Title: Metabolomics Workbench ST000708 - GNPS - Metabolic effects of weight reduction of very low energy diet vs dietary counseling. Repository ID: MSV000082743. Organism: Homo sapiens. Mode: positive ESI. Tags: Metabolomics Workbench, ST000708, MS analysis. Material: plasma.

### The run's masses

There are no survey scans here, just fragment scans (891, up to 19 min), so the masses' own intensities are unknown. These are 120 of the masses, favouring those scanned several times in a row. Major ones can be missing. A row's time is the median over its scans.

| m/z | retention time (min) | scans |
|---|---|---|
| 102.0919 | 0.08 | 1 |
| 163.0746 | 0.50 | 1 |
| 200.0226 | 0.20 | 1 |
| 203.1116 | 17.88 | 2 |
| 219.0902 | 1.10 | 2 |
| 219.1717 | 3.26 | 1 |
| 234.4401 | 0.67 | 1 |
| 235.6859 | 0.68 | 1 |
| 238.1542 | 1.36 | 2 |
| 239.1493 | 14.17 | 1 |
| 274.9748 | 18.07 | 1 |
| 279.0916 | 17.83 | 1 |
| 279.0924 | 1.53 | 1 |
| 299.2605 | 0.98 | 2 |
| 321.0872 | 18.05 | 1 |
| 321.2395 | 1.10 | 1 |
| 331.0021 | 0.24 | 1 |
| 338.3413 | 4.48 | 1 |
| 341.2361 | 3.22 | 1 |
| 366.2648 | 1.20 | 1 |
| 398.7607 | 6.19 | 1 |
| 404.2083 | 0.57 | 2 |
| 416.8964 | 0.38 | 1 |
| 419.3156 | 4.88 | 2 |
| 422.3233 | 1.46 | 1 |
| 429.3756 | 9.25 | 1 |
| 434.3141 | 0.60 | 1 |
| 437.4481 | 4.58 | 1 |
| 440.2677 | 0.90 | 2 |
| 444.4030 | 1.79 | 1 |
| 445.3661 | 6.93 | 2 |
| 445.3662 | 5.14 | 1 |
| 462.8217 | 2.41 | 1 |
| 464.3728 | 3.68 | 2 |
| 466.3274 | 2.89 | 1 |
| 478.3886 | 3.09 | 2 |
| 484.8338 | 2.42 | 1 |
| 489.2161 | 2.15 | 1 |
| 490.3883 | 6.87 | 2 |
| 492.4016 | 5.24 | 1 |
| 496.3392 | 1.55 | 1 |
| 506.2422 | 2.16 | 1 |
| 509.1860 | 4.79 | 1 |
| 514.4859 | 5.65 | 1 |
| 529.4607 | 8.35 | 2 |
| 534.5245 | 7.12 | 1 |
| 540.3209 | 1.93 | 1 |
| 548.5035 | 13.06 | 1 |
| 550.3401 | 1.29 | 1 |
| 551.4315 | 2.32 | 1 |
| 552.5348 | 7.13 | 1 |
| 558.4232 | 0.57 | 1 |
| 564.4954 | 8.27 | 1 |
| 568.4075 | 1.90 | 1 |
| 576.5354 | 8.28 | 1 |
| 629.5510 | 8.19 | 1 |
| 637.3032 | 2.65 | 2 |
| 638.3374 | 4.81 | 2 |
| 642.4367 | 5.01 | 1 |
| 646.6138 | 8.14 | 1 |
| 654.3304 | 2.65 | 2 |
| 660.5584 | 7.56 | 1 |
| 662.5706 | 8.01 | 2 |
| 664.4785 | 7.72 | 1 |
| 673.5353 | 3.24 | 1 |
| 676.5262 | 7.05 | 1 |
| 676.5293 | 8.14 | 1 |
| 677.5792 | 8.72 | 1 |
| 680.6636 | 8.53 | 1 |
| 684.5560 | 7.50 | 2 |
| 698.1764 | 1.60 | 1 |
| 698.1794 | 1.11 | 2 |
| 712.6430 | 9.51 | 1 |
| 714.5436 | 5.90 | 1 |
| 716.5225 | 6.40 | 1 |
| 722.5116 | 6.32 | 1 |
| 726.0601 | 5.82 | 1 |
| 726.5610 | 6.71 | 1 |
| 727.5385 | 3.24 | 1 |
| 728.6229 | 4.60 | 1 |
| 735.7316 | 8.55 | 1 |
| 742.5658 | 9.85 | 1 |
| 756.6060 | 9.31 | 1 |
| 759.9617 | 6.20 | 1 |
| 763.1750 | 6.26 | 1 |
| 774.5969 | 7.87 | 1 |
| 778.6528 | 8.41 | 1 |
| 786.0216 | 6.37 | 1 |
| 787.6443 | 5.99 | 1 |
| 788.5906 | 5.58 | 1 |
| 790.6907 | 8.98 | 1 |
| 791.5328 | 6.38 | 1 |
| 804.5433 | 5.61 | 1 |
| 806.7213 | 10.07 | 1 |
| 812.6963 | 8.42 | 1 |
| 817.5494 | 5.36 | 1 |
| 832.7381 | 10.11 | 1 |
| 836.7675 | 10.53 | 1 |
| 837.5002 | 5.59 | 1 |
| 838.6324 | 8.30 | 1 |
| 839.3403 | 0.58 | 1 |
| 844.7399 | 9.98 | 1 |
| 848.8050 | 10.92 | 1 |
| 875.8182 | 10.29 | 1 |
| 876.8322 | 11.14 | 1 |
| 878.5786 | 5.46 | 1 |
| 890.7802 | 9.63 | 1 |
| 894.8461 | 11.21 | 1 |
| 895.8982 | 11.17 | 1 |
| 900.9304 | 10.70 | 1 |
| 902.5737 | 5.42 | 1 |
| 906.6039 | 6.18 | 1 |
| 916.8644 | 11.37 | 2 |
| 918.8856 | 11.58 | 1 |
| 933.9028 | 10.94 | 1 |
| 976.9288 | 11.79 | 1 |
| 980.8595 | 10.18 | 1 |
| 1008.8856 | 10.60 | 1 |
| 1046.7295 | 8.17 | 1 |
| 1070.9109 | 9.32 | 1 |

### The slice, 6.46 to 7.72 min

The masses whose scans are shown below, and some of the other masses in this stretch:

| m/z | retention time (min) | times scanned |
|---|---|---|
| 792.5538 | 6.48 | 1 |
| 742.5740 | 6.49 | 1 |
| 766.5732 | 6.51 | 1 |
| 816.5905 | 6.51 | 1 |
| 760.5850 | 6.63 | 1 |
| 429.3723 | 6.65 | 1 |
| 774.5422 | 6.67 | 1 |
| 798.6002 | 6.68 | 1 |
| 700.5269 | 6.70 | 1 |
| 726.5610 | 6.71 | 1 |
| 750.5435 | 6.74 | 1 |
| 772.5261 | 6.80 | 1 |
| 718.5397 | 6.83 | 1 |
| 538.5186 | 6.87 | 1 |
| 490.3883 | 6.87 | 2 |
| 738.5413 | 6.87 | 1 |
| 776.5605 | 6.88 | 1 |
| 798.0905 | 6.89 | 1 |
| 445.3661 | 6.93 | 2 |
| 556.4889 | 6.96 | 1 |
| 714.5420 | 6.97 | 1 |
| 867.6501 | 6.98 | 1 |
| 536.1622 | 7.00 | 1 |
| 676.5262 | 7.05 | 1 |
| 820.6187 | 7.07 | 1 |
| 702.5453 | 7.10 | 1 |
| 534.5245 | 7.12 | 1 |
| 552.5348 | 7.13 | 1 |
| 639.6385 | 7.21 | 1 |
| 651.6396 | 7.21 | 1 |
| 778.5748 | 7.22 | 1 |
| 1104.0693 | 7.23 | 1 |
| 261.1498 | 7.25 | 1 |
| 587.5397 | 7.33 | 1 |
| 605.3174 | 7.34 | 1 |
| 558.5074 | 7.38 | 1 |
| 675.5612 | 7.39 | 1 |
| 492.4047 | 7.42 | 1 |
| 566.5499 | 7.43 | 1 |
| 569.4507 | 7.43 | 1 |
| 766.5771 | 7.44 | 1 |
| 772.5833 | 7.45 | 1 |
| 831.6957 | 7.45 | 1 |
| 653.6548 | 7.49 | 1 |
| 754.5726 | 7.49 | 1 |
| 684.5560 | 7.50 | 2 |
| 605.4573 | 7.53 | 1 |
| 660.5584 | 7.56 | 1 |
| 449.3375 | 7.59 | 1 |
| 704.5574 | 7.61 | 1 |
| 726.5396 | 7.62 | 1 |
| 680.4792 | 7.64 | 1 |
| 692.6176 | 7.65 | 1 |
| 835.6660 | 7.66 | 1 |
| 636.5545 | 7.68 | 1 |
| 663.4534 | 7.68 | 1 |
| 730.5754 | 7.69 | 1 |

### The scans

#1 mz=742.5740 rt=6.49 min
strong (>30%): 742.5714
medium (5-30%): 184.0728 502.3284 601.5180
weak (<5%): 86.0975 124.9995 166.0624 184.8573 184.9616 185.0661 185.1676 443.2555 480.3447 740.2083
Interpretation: Level 3: PC O-34:3 | C42H80NO7P | [M+H]+. Only the total of carbons and double bonds is known.
Peak assignments: 124.9995 C2H6O4P+; 184.0728 C5H15NO4P+; 480.3447 C24H51NO6P+; 502.3284 C26H49NO6P+; 601.5180 C39H69O4+; 742.5714 C42H81NO7P+ (precursor)

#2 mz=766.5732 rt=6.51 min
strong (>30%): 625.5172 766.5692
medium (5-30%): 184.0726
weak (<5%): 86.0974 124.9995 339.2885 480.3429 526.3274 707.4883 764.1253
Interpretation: Lipid: PC O-36:5 (C44H80NO7P, [M+H]+).
Peak assignments: 124.9995 C2H6O4P+; 184.0726 C5H15NO4P+; 339.2885 C21H39O3+; 480.3429 C24H51NO6P+; 526.3274 C28H49NO6P+; 766.5692 C44H81NO7P+ (precursor)

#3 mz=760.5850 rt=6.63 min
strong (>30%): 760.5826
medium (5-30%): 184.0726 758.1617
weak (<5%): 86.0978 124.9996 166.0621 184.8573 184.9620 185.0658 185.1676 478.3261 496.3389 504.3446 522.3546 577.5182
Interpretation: PC 34:1, C42H82NO8P, [M+H]+; phosphatidylcholine by its class-specific fragments.
Peak assignments: 124.9996 C2H6O4P+; 184.0726 C5H15NO4P+; 496.3389 C24H51NO7P+; 760.5826 C42H83NO8P+ (precursor)

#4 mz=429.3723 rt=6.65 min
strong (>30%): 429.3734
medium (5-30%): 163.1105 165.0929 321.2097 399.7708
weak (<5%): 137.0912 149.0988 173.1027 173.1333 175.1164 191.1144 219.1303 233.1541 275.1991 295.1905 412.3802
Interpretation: Tentative composition C29H49O2+.

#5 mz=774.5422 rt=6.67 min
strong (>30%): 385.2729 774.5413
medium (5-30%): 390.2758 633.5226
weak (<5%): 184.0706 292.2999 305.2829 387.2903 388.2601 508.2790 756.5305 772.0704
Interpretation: C45H77NO7P+; most likely C45H76NO7P as [M+H]+. No structure assigned.
Peak assignments: 390.2758 C20H41NO4P+; 508.2790 C27H43NO6P+; 633.5226 C43H69O3+ (C2H8NO4P lost); 774.5413 C45H77NO7P+ (precursor)

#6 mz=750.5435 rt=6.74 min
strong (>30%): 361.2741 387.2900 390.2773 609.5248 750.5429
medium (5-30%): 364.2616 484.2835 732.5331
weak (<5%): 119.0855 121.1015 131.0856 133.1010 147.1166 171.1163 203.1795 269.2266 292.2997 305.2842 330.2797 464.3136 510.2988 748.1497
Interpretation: C43H77NO7P+; most likely C43H76NO7P as [M+H]+. No structure assigned.
Peak assignments: 203.1795 C15H23+; 269.2266 C20H29+; 292.2997 C20H38N+; 361.2741 C23H37O3+; 387.2900 C25H39O3+; 484.2835 C25H43NO6P+; 609.5248 C41H69O3+ (C2H8NO4P lost); 732.5331 C43H75NO6P+ (H2O lost); 750.5429 C43H77NO7P+ (precursor)

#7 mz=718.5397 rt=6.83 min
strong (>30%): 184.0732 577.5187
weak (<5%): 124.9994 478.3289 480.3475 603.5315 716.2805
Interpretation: The ion is C39H77NO8P+. Likely class: Glycerophospholipids.
Peak assignments: 184.0732 C5H15NO4P+; 577.5187 C37H69O4+ (C2H8NO4P lost)

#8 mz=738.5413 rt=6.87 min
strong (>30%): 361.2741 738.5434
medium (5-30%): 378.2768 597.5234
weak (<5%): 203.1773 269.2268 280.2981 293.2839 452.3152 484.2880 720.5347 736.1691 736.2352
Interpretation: C42H77NO7P+; most likely C42H76NO7P as [M+H]+. No structure assigned.
Peak assignments: 269.2268 C20H29+; 280.2981 C19H38N+; 293.2839 C20H37O+; 361.2741 C23H37O3+; 597.5234 C40H69O3+ (C2H8NO4P lost); 720.5347 C42H75NO6P+ (H2O lost); 738.5434 C42H77NO7P+ (precursor)

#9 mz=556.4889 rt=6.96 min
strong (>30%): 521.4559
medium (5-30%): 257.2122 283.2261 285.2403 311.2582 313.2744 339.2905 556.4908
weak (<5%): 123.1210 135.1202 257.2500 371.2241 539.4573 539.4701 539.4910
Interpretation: C33H66NO5+; most likely C33H62O5 as [M+NH4]+. No structure assigned.
Peak assignments: 257.2122 C15H29O3+; 283.2261 C17H31O3+; 285.2403 C17H33O3+; 311.2582 C19H35O3+; 313.2744 C19H37O3+; 339.2905 C21H39O3+; 521.4559 C33H61O4+ (H2O + NH3 lost); 556.4908 C33H66NO5+ (precursor)

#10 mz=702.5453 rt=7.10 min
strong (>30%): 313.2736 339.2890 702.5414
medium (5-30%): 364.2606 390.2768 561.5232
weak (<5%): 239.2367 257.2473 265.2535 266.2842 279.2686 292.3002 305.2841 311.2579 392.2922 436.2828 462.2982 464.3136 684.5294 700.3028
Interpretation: C39H77NO7P+; most likely C39H76NO7P as [M+H]+. No structure assigned. Likely class: Glycerophospholipids.
Peak assignments: 292.3002 C20H38N+; 311.2579 C19H35O3+; 313.2736 C19H37O3+; 339.2890 C21H39O3+; 364.2606 C18H39NO4P+; 390.2768 C20H41NO4P+; 436.2828 C21H43NO6P+; 462.2982 C23H45NO6P+; 561.5232 C37H69O3+ (C2H8NO4P lost); 684.5294 C39H75NO6P+ (H2O lost); 702.5414 C39H77NO7P+ (precursor)

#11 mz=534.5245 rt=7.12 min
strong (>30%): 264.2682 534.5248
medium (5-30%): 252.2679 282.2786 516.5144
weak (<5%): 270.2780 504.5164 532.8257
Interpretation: The ion is C35H68NO2+.
Peak assignments: 252.2679 C17H34N+; 264.2682 C18H34N+; 282.2786 C18H36NO+; 516.5144 C35H66NO+ (H2O lost); 534.5248 C35H68NO2+ (precursor)

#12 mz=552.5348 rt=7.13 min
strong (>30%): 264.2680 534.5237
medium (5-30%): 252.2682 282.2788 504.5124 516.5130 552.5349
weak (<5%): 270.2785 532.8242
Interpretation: [M+H]+ of Cer 18:1;O2/17:0, C35H69NO3 (rule-based lipid annotation).
Peak assignments: 252.2682 C17H34N+; 264.2680 C18H34N+; 282.2788 C18H36NO+; 504.5124 C34H66NO+ (CH4O2 lost); 516.5130 C35H66NO+ (2 H2O lost); 534.5237 C35H68NO2+ (H2O lost); 552.5349 C35H70NO3+ (precursor)

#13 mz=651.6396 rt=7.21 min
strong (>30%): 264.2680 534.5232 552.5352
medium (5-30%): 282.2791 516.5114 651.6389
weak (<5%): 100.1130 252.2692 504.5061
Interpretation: Lipid Cer 41:2;O2 (C41H79NO3, [M+NH4]+); chains and positions are not fixed.
Peak assignments: 252.2692 C17H34N+; 264.2680 C18H34N+; 282.2791 C18H36NO+; 534.5232 C35H68NO2+ (C6H15NO lost); 552.5352 C35H70NO3+ (C6H13N lost); 651.6389 C41H83N2O3+ (precursor)

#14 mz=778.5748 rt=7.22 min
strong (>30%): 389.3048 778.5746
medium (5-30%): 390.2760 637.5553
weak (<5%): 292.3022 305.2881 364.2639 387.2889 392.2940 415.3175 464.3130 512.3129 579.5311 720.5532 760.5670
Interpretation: C45H81NO7P+; most likely C45H80NO7P as [M+H]+. No structure assigned. Likely class: Glycerophospholipids.
Peak assignments: 387.2889 C25H39O3+; 389.3048 C25H41O3+; 390.2760 C20H41NO4P+; 512.3129 C27H47NO6P+; 579.5311 C37H71O4+ (C8H10NO3P lost); 637.5553 C43H73O3+ (C2H8NO4P lost); 778.5746 C45H81NO7P+ (precursor)

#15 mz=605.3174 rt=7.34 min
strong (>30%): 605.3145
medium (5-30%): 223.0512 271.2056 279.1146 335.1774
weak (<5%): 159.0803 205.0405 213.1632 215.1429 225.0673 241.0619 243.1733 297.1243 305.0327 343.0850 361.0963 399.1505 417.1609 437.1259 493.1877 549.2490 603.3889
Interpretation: C33H50O6P2, [M+H]+: Bis (2,4-di-tert-butylphenyl) pentaerythritol diphosphite or an isomer (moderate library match). CC(C)(C)c1ccc(OP2OCC3(CO2)COP(Oc2ccc(C(C)(C)C)cc2C(C)(C)C)OC3)c(C(C)(C)C)c1.
Peak assignments: 159.0803 C11H11O+; 213.1632 C16H21+; 215.1429 C15H19O+; 223.0512 C11H12O3P+; 243.1733 C17H23O+; 271.2056 C19H27O+; 279.1146 C15H20O3P+; 335.1774 C19H28O3P+; 605.3145 C33H51O6P2+ (precursor)

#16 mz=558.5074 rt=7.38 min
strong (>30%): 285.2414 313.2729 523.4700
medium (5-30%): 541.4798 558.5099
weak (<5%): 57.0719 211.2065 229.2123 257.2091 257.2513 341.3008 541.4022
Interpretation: The fragments point to diacylglycerol: DG 14:0_16:0, C33H64O5, [M+NH4]+.
Peak assignments: 285.2414 C17H33O3+; 313.2729 C19H37O3+; 523.4700 C33H63O4+ (H2O + NH3 lost); 541.4798 C33H65O5+ (NH3 lost); 558.5099 C33H68NO5+ (precursor)

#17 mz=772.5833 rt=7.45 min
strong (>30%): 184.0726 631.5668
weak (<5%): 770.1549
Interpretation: The ion is C43H83NO8P+.
Peak assignments: 184.0726 C5H15NO4P+; 631.5668 C41H75O4+ (C2H8NO4P lost)

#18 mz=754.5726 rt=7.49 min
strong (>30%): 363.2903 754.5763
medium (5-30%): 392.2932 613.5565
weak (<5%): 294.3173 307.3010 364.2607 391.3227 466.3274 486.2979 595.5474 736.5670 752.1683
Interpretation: Tentatively the lipid PE O-38:4 (C43H80NO7P, [M+H]+).
Peak assignments: 307.3010 C21H39O+; 363.2903 C23H39O3+; 486.2979 C25H45NO6P+; 613.5565 C41H73O3+ (C2H8NO4P lost); 736.5670 C43H79NO6P+ (H2O lost); 754.5763 C43H81NO7P+ (precursor)

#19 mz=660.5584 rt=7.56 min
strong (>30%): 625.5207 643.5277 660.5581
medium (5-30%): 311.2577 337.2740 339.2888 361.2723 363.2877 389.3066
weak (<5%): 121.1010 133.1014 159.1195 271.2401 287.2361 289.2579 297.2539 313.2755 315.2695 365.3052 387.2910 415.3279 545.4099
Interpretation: diacylglycerol; DG 38:5; C41H70O5; [M+NH4]+. Only the total of carbons and double bonds is known.
Peak assignments: 311.2577 C19H35O3+; 315.2695 C22H35O+; 337.2740 C21H37O3+; 339.2888 C21H39O3+; 361.2723 C23H37O3+; 363.2877 C23H39O3+; 389.3066 C25H41O3+; 625.5207 C41H69O4+ (H2O + NH3 lost); 643.5277 C41H71O5+ (NH3 lost); 660.5581 C41H74NO5+ (precursor)

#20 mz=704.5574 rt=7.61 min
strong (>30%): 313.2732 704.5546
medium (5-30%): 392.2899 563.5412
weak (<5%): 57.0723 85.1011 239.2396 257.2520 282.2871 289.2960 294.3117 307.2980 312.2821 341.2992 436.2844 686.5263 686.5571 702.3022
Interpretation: C39H79NO7P+; most likely C39H78NO7P as [M+H]+. No structure assigned. Likely class: Glycerophospholipids.
Peak assignments: 307.2980 C21H39O+; 313.2732 C19H37O3+; 392.2899 C20H43NO4P+; 563.5412 C37H71O3+ (C2H8NO4P lost); 704.5546 C39H79NO7P+ (precursor)

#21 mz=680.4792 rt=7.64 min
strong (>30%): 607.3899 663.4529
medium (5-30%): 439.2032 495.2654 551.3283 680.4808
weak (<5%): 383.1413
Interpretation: [M+NH4]+ of C42H63O4P, probably Tris(2,4-di-tert-butylphenyl)phosphate, CC(C)(C)c1ccc(OP(=O)(Oc2ccc(C(C)(C)C)cc2C(C)(C)C)Oc2ccc(C(C)(C)C)cc2C(C)(C)C)c(C(C)(C)C)c1.
Peak assignments: 439.2032 C26H32O4P+; 495.2654 C30H40O4P+ (C12H27N lost); 551.3283 C34H48O4P+ (C8H19N lost); 607.3899 C38H56O4P+ (C4H11N lost); 663.4529 C42H64O4P+ (NH3 lost); 680.4808 C42H67NO4P+ (precursor)
Chance of each structure for C42H63O4P [M+NH4]+: Tris(2,4-di-tert-butylphenyl)phosphate, CC(C)(C)c1ccc(OP(=O)(Oc2ccc(C(C)(C)C)cc2C(C)(C)C)Oc2ccc(C(C)(C)C)cc2C(C)(C)C)c(C(C)(C)C)c1, p=73%; tris(3,5-ditert-butylphenyl) phosphate, CC(C)(C)c1cc(OP(=O)(Oc2cc(C(C)(C)C)cc(C(C)(C)C)c2)Oc2cc(C(C)(C)C)cc(C(C)(C)C)c2)cc(C(C)(C)C)c1, p=4%; not listed, p=23%

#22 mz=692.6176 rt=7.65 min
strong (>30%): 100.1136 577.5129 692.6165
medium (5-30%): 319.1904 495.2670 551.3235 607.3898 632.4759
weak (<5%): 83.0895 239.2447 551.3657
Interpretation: Tentative composition C43H82NO5+. A better scan would help confirm this.

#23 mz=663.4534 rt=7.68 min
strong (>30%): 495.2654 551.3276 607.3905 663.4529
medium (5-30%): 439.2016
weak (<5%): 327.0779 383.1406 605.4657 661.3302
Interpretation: Appears at about the same time as scan 21, and together they fit one molecule, C42H63O4P, as [M+NH4]+ there and [M+H]+ here. Level 2: Tris(2,4-di-tert-butylphenyl)phosphate | C42H63O4P | [M+H]+ | CC(C)(C)c1ccc(OP(=O)(Oc2ccc(C(C)(C)C)cc2C(C)(C)C)Oc2ccc(C(C)(C)C)cc2C(C)(C)C)c(C(C)(C)C)c1.
Peak assignments: 383.1406 C22H24O4P+; 439.2016 C26H32O4P+; 495.2654 C30H40O4P+ (C12H24 lost); 551.3276 C34H48O4P+ (C8H16 lost); 607.3905 C38H56O4P+ (C4H8 lost); 663.4529 C42H64O4P+ (precursor)

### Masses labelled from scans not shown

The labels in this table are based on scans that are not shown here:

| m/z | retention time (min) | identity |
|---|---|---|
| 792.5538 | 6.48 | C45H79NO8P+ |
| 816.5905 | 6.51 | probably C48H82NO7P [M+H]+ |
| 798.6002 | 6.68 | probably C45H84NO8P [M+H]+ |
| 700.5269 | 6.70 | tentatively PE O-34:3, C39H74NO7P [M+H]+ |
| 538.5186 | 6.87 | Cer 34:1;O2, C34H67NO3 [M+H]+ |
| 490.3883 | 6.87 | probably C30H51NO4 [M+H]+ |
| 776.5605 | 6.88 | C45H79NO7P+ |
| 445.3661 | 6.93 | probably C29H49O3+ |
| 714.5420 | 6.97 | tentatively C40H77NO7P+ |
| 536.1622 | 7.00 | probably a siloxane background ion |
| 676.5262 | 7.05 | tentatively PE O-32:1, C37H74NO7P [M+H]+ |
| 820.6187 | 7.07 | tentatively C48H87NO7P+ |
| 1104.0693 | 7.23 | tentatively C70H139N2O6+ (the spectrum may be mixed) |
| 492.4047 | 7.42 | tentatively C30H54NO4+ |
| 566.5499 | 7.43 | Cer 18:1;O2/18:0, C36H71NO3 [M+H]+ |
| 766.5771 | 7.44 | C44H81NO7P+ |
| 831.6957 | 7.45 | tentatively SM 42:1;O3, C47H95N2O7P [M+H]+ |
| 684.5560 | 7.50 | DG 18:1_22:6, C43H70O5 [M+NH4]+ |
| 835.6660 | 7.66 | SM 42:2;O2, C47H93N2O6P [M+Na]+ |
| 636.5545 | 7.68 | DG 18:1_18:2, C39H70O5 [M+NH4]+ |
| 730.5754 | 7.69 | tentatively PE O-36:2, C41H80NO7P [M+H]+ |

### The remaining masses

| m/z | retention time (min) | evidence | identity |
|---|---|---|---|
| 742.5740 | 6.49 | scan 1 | PC O-34:3, C42H80NO7P [M+H]+ |
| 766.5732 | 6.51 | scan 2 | PC O-36:5, C44H80NO7P [M+H]+ |
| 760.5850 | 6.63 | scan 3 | PC 34:1, C42H82NO8P [M+H]+ |
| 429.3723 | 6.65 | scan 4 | tentatively C29H49O2+ |
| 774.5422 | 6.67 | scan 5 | probably C45H76NO7P [M+H]+ |
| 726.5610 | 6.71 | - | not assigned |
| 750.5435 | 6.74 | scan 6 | probably C43H76NO7P [M+H]+ |
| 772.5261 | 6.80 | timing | probably [M+Na]+ of the molecule that gives 750.5435 (C43H76NO7P) |
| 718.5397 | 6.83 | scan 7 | C39H77NO8P+ |
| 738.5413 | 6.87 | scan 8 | probably C42H76NO7P [M+H]+ |
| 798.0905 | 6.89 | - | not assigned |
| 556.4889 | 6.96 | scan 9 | probably C33H62O5 [M+NH4]+ |
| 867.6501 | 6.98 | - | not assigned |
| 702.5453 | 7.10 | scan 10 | probably C39H76NO7P [M+H]+ |
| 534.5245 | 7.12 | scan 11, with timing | probably [M+H-H2O]+ of the molecule that gives 552.5348 (Cer 18:1;O2/17:0) |
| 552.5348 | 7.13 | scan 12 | Cer 18:1;O2/17:0, C35H69NO3 [M+H]+ |
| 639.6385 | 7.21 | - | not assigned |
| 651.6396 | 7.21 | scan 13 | Cer 41:2;O2, C41H79NO3 [M+NH4]+ |
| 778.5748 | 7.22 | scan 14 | probably C45H80NO7P [M+H]+ |
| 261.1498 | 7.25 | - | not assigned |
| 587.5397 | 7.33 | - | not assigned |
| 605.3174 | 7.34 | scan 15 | tentatively Bis (2,4-di-tert-butylphenyl) pentaerythritol diphosphite or an isomer, C33H50O6P2 [M+H]+, usually a lab contaminant |
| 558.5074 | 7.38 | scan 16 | DG 14:0_16:0, C33H64O5 [M+NH4]+ |
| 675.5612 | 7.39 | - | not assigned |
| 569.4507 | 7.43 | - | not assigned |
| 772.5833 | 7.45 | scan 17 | C43H83NO8P+ |
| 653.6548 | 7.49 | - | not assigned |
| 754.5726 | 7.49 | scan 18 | tentatively PE O-38:4, C43H80NO7P [M+H]+ |
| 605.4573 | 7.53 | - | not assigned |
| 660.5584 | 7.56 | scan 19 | DG 38:5, C41H70O5 [M+NH4]+ |
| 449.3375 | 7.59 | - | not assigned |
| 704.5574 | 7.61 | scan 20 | probably C39H78NO7P [M+H]+ |
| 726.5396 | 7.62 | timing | probably [M+Na]+ of the molecule that gives 704.5574 (C39H78NO7P) |
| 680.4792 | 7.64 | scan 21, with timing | probably [M+NH4]+ of the molecule that gives 663.4534 (putatively Tris(2,4-di-tert-butylphenyl)phosphate), usually a lab contaminant |
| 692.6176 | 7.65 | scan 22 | tentatively C43H82NO5+ |
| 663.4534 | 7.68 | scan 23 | putatively Tris(2,4-di-tert-butylphenyl)phosphate, C42H63O4P [M+H]+, usually a lab contaminant |

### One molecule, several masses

- At 6.74 min, 2 masses probably come from one molecule, C43H76NO7P: 750.5435 [M+H]+ and 772.5261 [M+Na]+.
- At 7.13 min, 2 masses probably come from one molecule, Cer 18:1;O2/17:0 (C35H69NO3): 552.5348 [M+H]+ and 534.5245 [M+H-H2O]+.
- At 7.61 min, 2 masses probably come from one molecule, C39H78NO7P: 704.5574 [M+H]+ and 726.5396 [M+Na]+.
- At 7.68 min, 2 masses probably come from one molecule, putatively Tris(2,4-di-tert-butylphenyl)phosphate (C42H63O4P), usually a lab contaminant: 663.4534 [M+H]+ and 680.4792 [M+NH4]+.